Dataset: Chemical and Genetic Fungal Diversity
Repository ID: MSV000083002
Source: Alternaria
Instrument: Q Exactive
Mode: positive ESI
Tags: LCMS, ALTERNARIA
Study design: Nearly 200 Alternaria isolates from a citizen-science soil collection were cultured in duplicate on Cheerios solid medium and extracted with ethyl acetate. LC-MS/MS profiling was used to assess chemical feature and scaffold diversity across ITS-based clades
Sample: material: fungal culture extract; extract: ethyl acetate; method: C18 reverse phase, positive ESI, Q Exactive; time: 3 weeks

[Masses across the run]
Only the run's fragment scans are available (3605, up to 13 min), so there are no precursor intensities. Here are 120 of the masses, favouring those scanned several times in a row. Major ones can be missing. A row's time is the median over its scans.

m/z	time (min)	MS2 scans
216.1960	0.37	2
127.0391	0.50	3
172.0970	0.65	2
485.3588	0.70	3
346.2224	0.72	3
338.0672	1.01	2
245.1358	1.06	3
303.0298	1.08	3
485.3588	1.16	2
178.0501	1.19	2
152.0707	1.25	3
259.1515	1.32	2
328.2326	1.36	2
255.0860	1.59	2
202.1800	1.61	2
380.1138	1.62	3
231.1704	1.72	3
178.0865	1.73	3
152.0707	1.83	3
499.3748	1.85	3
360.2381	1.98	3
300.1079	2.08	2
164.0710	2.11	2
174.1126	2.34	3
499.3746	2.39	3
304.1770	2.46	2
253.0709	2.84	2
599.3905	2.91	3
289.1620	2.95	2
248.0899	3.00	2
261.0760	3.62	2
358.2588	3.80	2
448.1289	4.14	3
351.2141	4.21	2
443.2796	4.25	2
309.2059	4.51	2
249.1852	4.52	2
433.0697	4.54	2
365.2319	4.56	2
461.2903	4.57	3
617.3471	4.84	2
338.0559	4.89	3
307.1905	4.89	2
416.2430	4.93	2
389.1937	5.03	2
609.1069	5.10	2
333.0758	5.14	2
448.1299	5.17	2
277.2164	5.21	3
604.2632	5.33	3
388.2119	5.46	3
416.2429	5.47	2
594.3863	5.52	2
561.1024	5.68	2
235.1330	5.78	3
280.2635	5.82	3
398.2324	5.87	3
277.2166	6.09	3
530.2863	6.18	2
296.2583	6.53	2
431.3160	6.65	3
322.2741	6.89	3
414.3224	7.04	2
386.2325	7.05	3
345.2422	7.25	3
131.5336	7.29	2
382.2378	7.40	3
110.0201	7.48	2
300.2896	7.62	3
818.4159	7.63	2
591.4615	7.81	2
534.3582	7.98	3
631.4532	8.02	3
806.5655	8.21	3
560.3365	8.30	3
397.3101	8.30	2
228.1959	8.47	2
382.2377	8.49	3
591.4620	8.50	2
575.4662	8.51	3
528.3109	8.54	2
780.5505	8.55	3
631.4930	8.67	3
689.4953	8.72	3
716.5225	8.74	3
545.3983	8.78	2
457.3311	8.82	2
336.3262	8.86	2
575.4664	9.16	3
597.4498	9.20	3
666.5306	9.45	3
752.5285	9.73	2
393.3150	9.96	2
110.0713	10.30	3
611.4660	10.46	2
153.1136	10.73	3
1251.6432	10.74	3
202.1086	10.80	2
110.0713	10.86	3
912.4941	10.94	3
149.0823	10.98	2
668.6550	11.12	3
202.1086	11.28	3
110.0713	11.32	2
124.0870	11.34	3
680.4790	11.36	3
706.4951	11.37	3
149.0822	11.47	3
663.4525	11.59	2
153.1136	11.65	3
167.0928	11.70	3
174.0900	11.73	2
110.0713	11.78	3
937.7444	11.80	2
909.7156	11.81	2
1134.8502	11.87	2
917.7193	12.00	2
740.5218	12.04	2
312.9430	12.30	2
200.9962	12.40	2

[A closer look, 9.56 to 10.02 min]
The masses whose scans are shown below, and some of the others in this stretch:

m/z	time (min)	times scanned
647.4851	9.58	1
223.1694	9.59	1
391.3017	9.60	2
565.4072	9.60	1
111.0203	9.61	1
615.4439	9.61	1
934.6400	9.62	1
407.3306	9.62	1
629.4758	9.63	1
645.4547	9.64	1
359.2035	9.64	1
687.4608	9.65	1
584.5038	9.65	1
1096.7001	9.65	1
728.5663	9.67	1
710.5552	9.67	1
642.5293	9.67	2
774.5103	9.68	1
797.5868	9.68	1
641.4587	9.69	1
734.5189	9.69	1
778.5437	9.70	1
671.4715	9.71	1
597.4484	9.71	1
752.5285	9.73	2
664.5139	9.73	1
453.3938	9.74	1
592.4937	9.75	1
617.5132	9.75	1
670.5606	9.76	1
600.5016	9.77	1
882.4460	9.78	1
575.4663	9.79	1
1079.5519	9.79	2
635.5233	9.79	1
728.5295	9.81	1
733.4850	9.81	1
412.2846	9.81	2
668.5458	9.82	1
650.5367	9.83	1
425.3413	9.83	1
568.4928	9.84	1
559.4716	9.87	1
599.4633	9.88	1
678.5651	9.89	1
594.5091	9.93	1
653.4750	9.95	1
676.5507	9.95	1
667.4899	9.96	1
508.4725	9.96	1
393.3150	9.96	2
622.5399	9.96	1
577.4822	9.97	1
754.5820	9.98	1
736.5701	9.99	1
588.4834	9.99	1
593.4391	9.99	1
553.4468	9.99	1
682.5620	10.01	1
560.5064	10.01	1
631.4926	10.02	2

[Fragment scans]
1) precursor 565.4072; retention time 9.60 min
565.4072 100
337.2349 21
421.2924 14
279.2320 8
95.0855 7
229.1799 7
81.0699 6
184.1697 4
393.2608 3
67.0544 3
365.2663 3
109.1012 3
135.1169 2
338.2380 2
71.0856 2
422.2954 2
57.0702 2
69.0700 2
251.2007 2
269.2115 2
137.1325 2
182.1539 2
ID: Ion formula probably C31H58NaO7+.
Peak formulas, by exact mass:
- 57.0702 C4H9+
- 67.0544 C5H7+
- 69.0700 C5H9+
- 71.0856 C5H11+
- 81.0699 C6H9+
- 95.0855 C7H11+
- 109.1012 C8H13+
- 135.1169 C10H15+
- 137.1325 C10H17+
- 229.1799 C13H25O3+
- 251.2007 C16H27O2+
- 269.2115 C16H29O3+
- 279.2320 C18H31O2+
- 337.2349 C18H34NaO4+
- 365.2663 C20H38NaO4+
- 393.2608 C21H38NaO5+
- 421.2924 C23H42NaO5+
- 565.4072 C31H58NaO7+ precursor

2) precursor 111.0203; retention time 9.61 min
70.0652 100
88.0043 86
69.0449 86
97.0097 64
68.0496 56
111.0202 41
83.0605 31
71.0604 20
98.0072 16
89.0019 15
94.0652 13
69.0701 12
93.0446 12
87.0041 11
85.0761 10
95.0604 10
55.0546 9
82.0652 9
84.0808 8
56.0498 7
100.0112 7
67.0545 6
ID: No annotation.

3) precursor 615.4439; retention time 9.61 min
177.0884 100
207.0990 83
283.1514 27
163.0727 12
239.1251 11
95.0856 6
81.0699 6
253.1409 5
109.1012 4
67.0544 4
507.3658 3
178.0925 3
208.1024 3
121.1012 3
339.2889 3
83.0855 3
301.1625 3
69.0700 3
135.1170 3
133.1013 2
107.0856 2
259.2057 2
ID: Ion formula probably C30H59N6O7+. (p = 0.51).
Peak formulas, by exact mass:
- 81.0699 C6H9+
- 95.0856 C7H11+
- 109.1012 C8H13+
- 163.0727 C6H7N6+
- 177.0884 C7H9N6+
- 207.0990 C8H11N6O+
- 239.1251 C9H15N6O2+
- 253.1409 C10H17N6O2+
- 283.1514 C11H19N6O3+

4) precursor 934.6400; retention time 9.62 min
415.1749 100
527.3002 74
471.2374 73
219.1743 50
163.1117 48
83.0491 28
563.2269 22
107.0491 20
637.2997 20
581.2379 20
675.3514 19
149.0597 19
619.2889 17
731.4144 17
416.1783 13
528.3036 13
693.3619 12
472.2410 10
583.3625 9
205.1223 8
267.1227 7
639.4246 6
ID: [M+NH4]+ of C56H84O10, probably CC(C)(C)c1cc(CCC(=O)OCC(CO)(COC(=O)CCc2cc(C(C)(C)C)c(O)c(C(C)(C)C)c2)COC(=O)CCc2cc(C(C)(C)C)c(O)c(C(C)(C)C)c2)cc(C(C)(C)C)c1O. (p = 0.75).
Peak formulas, by exact mass:
- 83.0491 C5H7O+
- 107.0491 C7H7O+ hydroxybenzyl
- 149.0597 C9H9O2+
- 163.1117 C11H15O+
- 205.1223 C13H17O2+
- 219.1743 C15H23O+ from *Cc1cc(C(C)(C)C)c(O)c(C(C)(C)C)c1
- 267.1227 C14H19O5+
- 415.1749 C23H27O7+
- 471.2374 C27H35O7+
- 527.3002 C31H43O7+
- 581.2379 C32H37O10+
- 583.3625 C35H51O7+
- 637.2997 C36H45O10+
- 639.4246 C39H59O7+
- 693.3619 C40H53O10+
Structure candidates for C56H84O10 [M+NH4]+, most likely first:
- CC(C)(C)c1cc(CCC(=O)OCC(CO)(COC(=O)CCc2cc(C(C)(C)C)c(O)c(C(C)(C)C)c2)COC(=O)CCc2cc(C(C)(C)C)c(O)c(C(C)(C)C)c2)cc(C(C)(C)C)c1O: 0.75
- other: 0.25

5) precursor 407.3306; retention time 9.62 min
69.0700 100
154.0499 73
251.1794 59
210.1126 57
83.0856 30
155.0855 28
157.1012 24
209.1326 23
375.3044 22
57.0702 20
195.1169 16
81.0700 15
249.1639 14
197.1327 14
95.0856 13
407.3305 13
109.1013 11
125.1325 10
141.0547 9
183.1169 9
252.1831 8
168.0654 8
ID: Ion formula probably C29H43O+. (p = 0.59).
Peak formulas, by exact mass:
- 57.0702 C4H9+
- 69.0700 C5H9+
- 81.0700 C6H9+
- 83.0856 C6H11+
- 95.0856 C7H11+
- 109.1013 C8H13+
- 125.1325 C9H17+
- 155.0855 C12H11+
- 157.1012 C12H13+
- 183.1169 C14H15+
- 195.1169 C15H15+
- 197.1327 C15H17+
- 209.1326 C16H17+
- 249.1639 C19H21+
- 251.1794 C19H23+
- 375.3044 C28H39+ (CH4O lost)
- 407.3305 C29H43O+ precursor
Structure candidates for C29H46O3 [M+H-2H2O]+, most likely first:
- COC1C=C2C(=CCC3(C)C2CCC3C(C)C=CC(C)C(C)C)C2(C)CCC(O)CC12O: 0.17
- other: 0.83

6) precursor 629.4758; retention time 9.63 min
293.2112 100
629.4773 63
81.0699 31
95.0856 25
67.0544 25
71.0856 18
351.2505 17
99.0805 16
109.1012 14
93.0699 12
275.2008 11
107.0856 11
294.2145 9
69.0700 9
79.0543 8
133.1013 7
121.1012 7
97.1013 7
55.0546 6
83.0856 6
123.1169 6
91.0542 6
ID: Ion formula probably C39H65O6+. A better scan would help confirm this. (p = 0.87).
Peak formulas, by exact mass:
- 55.0546 C4H7+
- 67.0544 C5H7+
- 69.0700 C5H9+
- 71.0856 C5H11+
- 79.0543 C6H7+
- 81.0699 C6H9+
- 83.0856 C6H11+
- 91.0542 C7H7+
- 93.0699 C7H9+
- 95.0856 C7H11+
- 97.1013 C7H13+
- 99.0805 C6H11O+
- 107.0856 C8H11+
- 109.1012 C8H13+
- 123.1169 C9H15+
- 133.1013 C10H13+
- 275.2008 C18H27O2+
- 293.2112 C18H29O3+
- 629.4773 C39H65O6+ precursor

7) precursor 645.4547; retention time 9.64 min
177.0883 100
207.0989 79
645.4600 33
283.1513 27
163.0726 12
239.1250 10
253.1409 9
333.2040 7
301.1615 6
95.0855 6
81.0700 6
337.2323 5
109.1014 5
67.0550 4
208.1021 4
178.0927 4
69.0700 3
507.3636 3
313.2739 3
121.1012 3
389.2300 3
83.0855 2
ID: Low-mass fragments fit 95.0855 C7H11+, 81.0700 C6H9+.

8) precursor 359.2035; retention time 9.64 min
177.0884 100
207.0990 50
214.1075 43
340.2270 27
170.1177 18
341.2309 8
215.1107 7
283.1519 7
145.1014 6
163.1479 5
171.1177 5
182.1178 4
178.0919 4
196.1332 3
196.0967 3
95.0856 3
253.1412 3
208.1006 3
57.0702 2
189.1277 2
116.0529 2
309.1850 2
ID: Low-mass fragments fit 170.1177 C9H16NO2+, 163.1479 C12H19+, 145.1014 C11H13+.

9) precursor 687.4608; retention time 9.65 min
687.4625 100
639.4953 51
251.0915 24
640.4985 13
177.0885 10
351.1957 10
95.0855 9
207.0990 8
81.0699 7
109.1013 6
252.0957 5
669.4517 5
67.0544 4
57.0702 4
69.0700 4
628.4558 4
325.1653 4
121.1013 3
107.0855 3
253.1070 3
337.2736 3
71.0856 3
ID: Low-mass fragments fit 109.1013 C8H13+, 107.0855 C8H11+, 95.0855 C7H11+, 81.0699 C6H9+, 71.0856 C5H11+, 69.0700 C5H9+, 67.0544 C5H7+, 57.0702 C4H9+.

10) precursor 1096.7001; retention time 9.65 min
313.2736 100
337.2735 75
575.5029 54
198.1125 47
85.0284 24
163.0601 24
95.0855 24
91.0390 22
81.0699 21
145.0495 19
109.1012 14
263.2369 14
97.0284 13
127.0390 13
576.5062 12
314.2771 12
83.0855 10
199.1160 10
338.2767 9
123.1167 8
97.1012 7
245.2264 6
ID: Low-mass fragments fit 163.0601 C6H11O5+, 145.0495 C6H9O4+, 127.0390 C6H7O3+, 123.1167 C9H15+, 109.1012 C8H13+, 97.1012 C7H13+, 97.0284 C5H5O2+, 95.0855 C7H11+, 91.0390 C3H7O3+, 85.0284 C4H5O2+, 83.0855 C6H11+, 81.0699 C6H9+. Often a marker: 163.0601 (hexose oxonium); isomers are possible.

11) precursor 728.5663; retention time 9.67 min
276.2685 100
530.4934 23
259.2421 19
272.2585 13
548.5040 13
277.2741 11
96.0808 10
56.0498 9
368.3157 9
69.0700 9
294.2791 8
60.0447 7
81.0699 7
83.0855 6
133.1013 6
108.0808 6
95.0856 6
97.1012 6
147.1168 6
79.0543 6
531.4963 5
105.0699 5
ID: [M+H]+ of HexCer 35:2;O3, C41H77NO9. (p = 0.91).
Peak formulas, by exact mass:
- 56.0498 C3H6N+
- 60.0447 C2H6NO+
- 69.0700 C5H9+
- 79.0543 C6H7+
- 81.0699 C6H9+
- 83.0855 C6H11+
- 95.0856 C7H11+
- 96.0808 C6H10N+
- 97.1012 C7H13+
- 105.0699 C8H9+
- 108.0808 C7H10N+
- 133.1013 C10H13+
- 147.1168 C11H15+
- 259.2421 C19H31+
- 272.2585 C16H34NO2+
- 276.2685 C19H34N+
- 294.2791 C19H36NO+
- 368.3157 C22H42NO3+
- 530.4934 C35H64NO2+
- 548.5040 C35H66NO3+

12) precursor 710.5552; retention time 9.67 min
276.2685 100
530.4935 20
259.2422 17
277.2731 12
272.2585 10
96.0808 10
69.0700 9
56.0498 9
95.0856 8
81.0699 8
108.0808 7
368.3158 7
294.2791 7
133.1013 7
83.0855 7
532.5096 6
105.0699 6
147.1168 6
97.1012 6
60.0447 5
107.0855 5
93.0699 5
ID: Appears at about the same time as scan 11, and the two masses fit one molecule, C41H77NO9, as [M+H]+ there and [M+H-H2O]+ here. So this ion is probably C41H76NO8+.
Peak formulas, by exact mass:
- 56.0498 C3H6N+
- 60.0447 C2H6NO+
- 69.0700 C5H9+
- 81.0699 C6H9+
- 83.0855 C6H11+
- 93.0699 C7H9+
- 95.0856 C7H11+
- 96.0808 C6H10N+
- 97.1012 C7H13+
- 105.0699 C8H9+
- 107.0855 C8H11+
- 108.0808 C7H10N+
- 133.1013 C10H13+
- 147.1168 C11H15+
- 259.2422 C19H31+
- 272.2585 C16H34NO2+
- 276.2685 C19H34N+
- 294.2791 C19H36NO+
- 368.3158 C22H42NO3+
- 530.4935 C35H64NO2+
- 532.5096 C35H66NO2+

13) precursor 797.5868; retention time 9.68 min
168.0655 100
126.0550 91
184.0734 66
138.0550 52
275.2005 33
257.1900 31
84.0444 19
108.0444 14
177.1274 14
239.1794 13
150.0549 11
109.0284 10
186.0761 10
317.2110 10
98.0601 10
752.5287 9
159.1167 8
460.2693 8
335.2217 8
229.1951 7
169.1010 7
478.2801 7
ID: Low-mass fragments fit 169.1010 C13H13+, 168.0655 C8H10NO3+, 159.1167 C12H15+, 138.0550 C7H8NO2+, 126.0550 C6H8NO2+, 109.0284 C6H5O2+, 108.0444 C6H6NO+, 98.0601 C5H8NO+, 84.0444 C4H6NO+. Often a marker: 84.0444 (glutamate or glutamine fragment); isomers are possible.

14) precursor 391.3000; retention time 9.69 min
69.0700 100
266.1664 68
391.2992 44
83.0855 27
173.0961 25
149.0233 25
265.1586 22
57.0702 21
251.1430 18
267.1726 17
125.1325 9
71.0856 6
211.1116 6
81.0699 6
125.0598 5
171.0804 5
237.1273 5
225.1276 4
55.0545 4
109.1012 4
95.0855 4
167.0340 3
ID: Ion formula probably C28H39O+. This ion alone may not settle the call. (p = 0.56).
Peak formulas, by exact mass:
- 57.0702 C4H9+
- 69.0700 C5H9+
- 71.0856 C5H11+
- 81.0699 C6H9+
- 83.0855 C6H11+
- 125.1325 C9H17+
- 171.0804 C12H11O+
- 173.0961 C12H13O+
- 211.1116 C15H15O+
- 225.1276 C16H17O+
- 237.1273 C17H17O+
- 251.1430 C18H19O+
- 265.1586 C19H21O+
- 266.1664 C19H22O+•
- 391.2992 C28H39O+ precursor

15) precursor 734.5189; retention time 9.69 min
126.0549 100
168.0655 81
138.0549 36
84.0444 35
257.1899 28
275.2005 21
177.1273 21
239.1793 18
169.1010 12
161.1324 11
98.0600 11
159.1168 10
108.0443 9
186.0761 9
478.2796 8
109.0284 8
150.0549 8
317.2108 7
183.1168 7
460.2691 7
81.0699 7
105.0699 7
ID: Ion formula probably C40H73NNaO9+. This ion alone may not settle the call. (p = 0.68).
Peak formulas, by exact mass:
- 81.0699 C6H9+
- 84.0444 C4H6NO+
- 98.0600 C5H8NO+
- 105.0699 C8H9+
- 108.0443 C6H6NO+
- 109.0284 C6H5O2+
- 126.0549 C6H8NO2+
- 138.0549 C7H8NO2+
- 150.0549 C8H8NO2+
- 159.1168 C12H15+
- 161.1324 C12H17+
- 168.0655 C8H10NO3+
- 169.1010 C13H13+
- 177.1273 C12H17O+
- 183.1168 C14H15+
- 186.0761 C8H12NO4+
- 239.1793 C18H23+
- 257.1899 C18H25O+
- 275.2005 C18H27O2+
- 317.2108 C20H29O3+

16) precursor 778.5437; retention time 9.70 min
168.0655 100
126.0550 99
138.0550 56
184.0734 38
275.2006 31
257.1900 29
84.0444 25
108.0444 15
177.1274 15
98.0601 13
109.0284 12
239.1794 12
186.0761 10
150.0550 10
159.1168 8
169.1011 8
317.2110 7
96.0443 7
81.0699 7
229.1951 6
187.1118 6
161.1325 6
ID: Low-mass fragments fit 169.1011 C13H13+, 168.0655 C8H10NO3+, 161.1325 C12H17+, 159.1168 C12H15+, 138.0550 C7H8NO2+, 126.0550 C6H8NO2+, 109.0284 C6H5O2+, 108.0444 C6H6NO+, 98.0601 C5H8NO+, 96.0443 C5H6NO+, 84.0444 C4H6NO+, 81.0699 C6H9+. Often a marker: 84.0444 (glutamate or glutamine fragment); isomers are possible.

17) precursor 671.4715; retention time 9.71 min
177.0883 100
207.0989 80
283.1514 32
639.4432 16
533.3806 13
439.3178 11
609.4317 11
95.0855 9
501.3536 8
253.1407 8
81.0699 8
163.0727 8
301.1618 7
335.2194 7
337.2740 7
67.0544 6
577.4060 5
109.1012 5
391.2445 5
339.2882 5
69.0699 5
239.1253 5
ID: Ion formula probably C40H64NO7+. The selected precursor is its M+1 isotope peak.

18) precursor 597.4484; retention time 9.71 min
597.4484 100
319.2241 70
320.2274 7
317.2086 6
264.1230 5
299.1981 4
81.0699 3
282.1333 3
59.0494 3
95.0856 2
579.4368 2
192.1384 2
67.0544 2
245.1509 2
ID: Ion formula probably C36H62NaO5+. (p = 0.52).
Peak formulas, by exact mass:
- 299.1981 C18H28NaO2+
- 317.2086 C18H30NaO3+
- 319.2241 C18H32NaO3+
- 597.4484 C36H62NaO5+ precursor

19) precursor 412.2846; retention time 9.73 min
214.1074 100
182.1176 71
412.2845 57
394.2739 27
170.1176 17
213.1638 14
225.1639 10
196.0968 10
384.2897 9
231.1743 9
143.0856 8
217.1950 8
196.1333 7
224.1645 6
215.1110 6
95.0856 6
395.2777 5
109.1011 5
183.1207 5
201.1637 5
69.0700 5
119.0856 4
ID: Ion formula C26H38NO3+; adduct and structure open. (p = 0.99). Likely class: Prenol lipids.
Peak formulas, by exact mass:
- 69.0700 C5H9+
- 95.0856 C7H11+
- 109.1011 C8H13+
- 119.0856 C9H11+
- 143.0856 C11H11+
- 170.1176 C9H16NO2+
- 182.1176 C10H16NO2+
- 196.0968 C10H14NO3+
- 196.1333 C11H18NO2+
- 201.1637 C15H21+
- 213.1638 C16H21+
- 217.1950 C16H25+
- 224.1645 C13H22NO2+
- 225.1639 C17H21+
- 231.1743 C16H23O+
- 384.2897 C25H38NO2+ (CO lost)
- 394.2739 C26H36NO2+ (H2O lost)
- 412.2845 C26H38NO3+ precursor

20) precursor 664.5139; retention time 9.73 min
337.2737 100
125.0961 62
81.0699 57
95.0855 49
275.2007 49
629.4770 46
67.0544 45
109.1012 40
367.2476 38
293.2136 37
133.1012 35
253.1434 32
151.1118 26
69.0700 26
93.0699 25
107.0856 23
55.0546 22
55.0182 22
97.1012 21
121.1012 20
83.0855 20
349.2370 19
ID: Ion formula probably C39H70NO7+. (p = 0.51).
Peak formulas, by exact mass:
- 55.0182 C3H3O+
- 55.0546 C4H7+
- 67.0544 C5H7+
- 69.0700 C5H9+
- 81.0699 C6H9+
- 83.0855 C6H11+
- 93.0699 C7H9+
- 95.0855 C7H11+
- 97.1012 C7H13+
- 107.0856 C8H11+
- 109.1012 C8H13+
- 125.0961 C8H13O+
- 133.1012 C10H13+
- 151.1118 C10H15O+
- 253.1434 C14H21O4+
- 275.2007 C18H27O2+
- 293.2136 C21H27N+•
- 337.2737 C21H37O3+
- 349.2370 C21H33O4+
- 367.2476 C21H35O5+
- 629.4770 C39H65O6+ (H2O + NH3 lost)

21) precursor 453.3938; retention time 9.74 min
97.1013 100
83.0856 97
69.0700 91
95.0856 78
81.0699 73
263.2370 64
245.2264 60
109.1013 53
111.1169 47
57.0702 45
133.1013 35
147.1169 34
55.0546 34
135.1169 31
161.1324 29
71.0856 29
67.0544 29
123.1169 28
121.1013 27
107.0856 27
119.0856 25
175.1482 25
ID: Tentatively the lipid FA 27:2;O2 methyl ester (C28H52O4, [M+H]+). A better scan would help confirm this. (p = 0.54).
Peak formulas, by exact mass:
- 55.0546 C4H7+
- 57.0702 C4H9+
- 67.0544 C5H7+
- 69.0700 C5H9+
- 71.0856 C5H11+
- 81.0699 C6H9+
- 83.0856 C6H11+
- 95.0856 C7H11+
- 97.1013 C7H13+
- 107.0856 C8H11+
- 109.1013 C8H13+
- 111.1169 C8H15+
- 119.0856 C9H11+
- 123.1169 C9H15+
- 133.1013 C10H13+
- 135.1169 C10H15+
- 147.1169 C11H15+
- 161.1324 C12H17+
- 175.1482 C13H19+
- 245.2264 C18H29+
- 263.2370 C18H31O+

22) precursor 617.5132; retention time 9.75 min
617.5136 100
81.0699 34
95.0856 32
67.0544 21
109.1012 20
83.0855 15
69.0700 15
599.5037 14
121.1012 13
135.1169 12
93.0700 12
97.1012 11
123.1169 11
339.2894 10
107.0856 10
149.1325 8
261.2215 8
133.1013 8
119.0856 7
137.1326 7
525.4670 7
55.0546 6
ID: Ion formula probably C39H69O5+. (p = 0.70).
Peak formulas, by exact mass:
- 55.0546 C4H7+
- 67.0544 C5H7+
- 69.0700 C5H9+
- 81.0699 C6H9+
- 83.0855 C6H11+
- 93.0700 C7H9+
- 95.0856 C7H11+
- 97.1012 C7H13+
- 107.0856 C8H11+
- 109.1012 C8H13+
- 119.0856 C9H11+
- 123.1169 C9H15+
- 133.1013 C10H13+
- 135.1169 C10H15+
- 137.1326 C10H17+
- 149.1325 C11H17+
- 261.2215 C18H29O+
- 339.2894 C21H39O3+
- 525.4670 C36H61O2+ (C3H8O3 lost)
- 599.5037 C39H67O4+ (H2O lost)
- 617.5136 C39H69O5+ precursor

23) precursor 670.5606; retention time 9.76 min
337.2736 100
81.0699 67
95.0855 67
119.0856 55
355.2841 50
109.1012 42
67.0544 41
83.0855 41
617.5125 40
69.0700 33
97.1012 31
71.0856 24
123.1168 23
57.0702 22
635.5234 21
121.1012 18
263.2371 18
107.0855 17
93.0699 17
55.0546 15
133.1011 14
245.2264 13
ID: Ion C39H76NO7+, likely [M+NH4]+ of C39H72O7; structure open. (p = 0.99).
Peak formulas, by exact mass:
- 55.0546 C4H7+
- 57.0702 C4H9+
- 67.0544 C5H7+
- 69.0700 C5H9+
- 71.0856 C5H11+
- 81.0699 C6H9+
- 83.0855 C6H11+
- 93.0699 C7H9+
- 95.0855 C7H11+
- 97.1012 C7H13+
- 107.0855 C8H11+
- 109.1012 C8H13+
- 119.0856 C9H11+
- 123.1168 C9H15+
- 133.1011 C10H13+
- 245.2264 C18H29+
- 263.2371 C18H31O+
- 337.2736 C21H37O3+
- 355.2841 C21H39O4+
- 617.5125 C39H69O5+ (2 H2O + NH3 lost)
- 635.5234 C39H71O6+ (H2O + NH3 lost)

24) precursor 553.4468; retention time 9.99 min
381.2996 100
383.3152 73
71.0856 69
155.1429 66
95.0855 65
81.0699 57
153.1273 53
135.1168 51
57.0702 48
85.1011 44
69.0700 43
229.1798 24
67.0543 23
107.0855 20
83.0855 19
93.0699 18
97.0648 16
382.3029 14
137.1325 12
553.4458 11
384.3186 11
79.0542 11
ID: Ion formula probably C33H61O6+.
Peak formulas, by exact mass:
- 57.0702 C4H9+
- 67.0543 C5H7+
- 69.0700 C5H9+
- 71.0856 C5H11+
- 79.0542 C6H7+
- 81.0699 C6H9+
- 83.0855 C6H11+
- 85.1011 C6H13+
- 93.0699 C7H9+
- 95.0855 C7H11+
- 97.0648 C6H9O+
- 107.0855 C8H11+
- 135.1168 C10H15+
- 137.1325 C10H17+
- 153.1273 C10H17O+
- 155.1429 C10H19O+
- 229.1798 C13H25O3+
- 381.2996 C23H41O4+
- 383.3152 C23H43O4+
- 553.4458 C33H61O6+ precursor

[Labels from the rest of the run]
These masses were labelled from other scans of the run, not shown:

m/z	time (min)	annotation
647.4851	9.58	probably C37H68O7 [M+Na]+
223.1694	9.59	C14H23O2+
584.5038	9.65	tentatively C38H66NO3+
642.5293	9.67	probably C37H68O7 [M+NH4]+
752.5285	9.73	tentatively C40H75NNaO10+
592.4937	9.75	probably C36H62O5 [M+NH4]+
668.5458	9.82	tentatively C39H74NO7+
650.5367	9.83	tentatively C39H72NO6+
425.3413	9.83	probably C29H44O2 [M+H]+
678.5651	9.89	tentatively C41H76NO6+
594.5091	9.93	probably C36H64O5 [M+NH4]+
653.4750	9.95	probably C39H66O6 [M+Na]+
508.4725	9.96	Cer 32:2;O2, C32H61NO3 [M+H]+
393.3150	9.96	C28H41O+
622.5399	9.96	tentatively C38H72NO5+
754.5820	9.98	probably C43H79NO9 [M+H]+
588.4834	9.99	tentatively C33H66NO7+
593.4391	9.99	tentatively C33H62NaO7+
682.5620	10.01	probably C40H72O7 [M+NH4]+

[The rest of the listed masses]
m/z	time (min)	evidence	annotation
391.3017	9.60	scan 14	tentatively C28H39O+
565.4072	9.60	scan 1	tentatively C31H58NaO7+
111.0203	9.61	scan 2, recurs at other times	not assigned (perhaps background, or a peak's tail)
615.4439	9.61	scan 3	tentatively C30H59N6O7+
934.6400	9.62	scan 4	likely CC(C)(C)c1cc(CCC(=O)OCC(CO)(COC(=O)CCc2cc(C(C)(C)C)c(O)c(C(C)(C)C)c2)COC(=O)CCc2cc(C(C)(C)C)c(O)c(C(C)(C)C)c2)cc(C(C)(C)C)c1O, C56H84O10 [M+NH4]+, usually a lab contaminant
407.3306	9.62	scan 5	tentatively C29H43O+
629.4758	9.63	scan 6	tentatively C39H65O6+
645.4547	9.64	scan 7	not assigned
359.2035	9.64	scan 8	not assigned
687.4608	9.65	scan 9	not assigned
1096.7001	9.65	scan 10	not assigned
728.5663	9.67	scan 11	HexCer 35:2;O3, C41H77NO9 [M+H]+
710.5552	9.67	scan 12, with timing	probably [M+H-H2O]+ of the molecule that gives 728.5663 (HexCer 35:2;O3)
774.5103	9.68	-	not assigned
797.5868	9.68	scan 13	not assigned
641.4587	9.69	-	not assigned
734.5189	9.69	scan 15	tentatively C40H73NNaO9+
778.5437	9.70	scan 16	not assigned
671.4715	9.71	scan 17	perhaps an isotope peak of C40H64NO7+
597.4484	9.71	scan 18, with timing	probably [M+Na]+ of the molecule that gives 592.4937 (C36H62O5)
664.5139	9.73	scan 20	tentatively C39H70NO7+
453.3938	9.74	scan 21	tentatively FA 27:2;O2 methyl ester, C28H52O4 [M+H]+
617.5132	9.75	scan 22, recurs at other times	tentatively C39H69O5+ (perhaps background, or a peak's tail)
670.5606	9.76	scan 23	probably C39H72O7 [M+NH4]+
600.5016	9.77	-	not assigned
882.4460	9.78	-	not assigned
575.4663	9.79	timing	probably [M+H]+ of the molecule that gives 592.4937 (C36H62O5)
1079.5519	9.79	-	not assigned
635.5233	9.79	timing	probably [M+H-H2O]+ of the molecule that gives 670.5606 (C39H72O7)
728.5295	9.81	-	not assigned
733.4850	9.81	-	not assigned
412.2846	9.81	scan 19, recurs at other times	C26H38NO3+ (perhaps background, or a peak's tail)
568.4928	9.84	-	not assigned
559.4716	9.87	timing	probably [M+H-H2O]+ of the molecule that gives 594.5091 (C36H64O5)
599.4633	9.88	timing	probably [M+Na]+ of the molecule that gives 594.5091 (C36H64O5)
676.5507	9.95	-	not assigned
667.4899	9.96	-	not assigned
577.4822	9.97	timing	probably [M+H]+ of the molecule that gives 594.5091 (C36H64O5)
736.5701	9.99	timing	probably [M+H-H2O]+ of the molecule that gives 754.5820 (C43H79NO9)
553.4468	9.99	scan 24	tentatively C33H61O6+
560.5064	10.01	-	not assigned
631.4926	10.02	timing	probably [M+H]+ of the molecule that gives 653.4750 (C39H66O6)

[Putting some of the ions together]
- At 9.67 min, 2 masses probably come from one molecule, HexCer 35:2;O3 (C41H77NO9): 728.5663 [M+H]+ and 710.5552 [M+H-H2O]+.
- At 9.75 min, 3 masses probably come from one molecule, C36H62O5: 592.4937 [M+NH4]+, 575.4663 [M+H]+ and 597.4484 [M+Na]+.
- At 9.76 min, 2 masses probably come from one molecule, C39H72O7: 670.5606 [M+NH4]+ and 635.5233 [M+H-H2O]+.
- At 9.93 min, 4 masses probably come from one molecule, C36H64O5: 594.5091 [M+NH4]+, 577.4822 [M+H]+, 599.4633 [M+Na]+ and 559.4716 [M+H-H2O]+.
- At 9.95 min, 2 masses probably come from one molecule, C39H66O6: 653.4750 [M+Na]+ and 631.4926 [M+H]+.
- At 9.98 min, 2 masses probably come from one molecule, C43H79NO9: 754.5820 [M+H]+ and 736.5701 [M+H-H2O]+.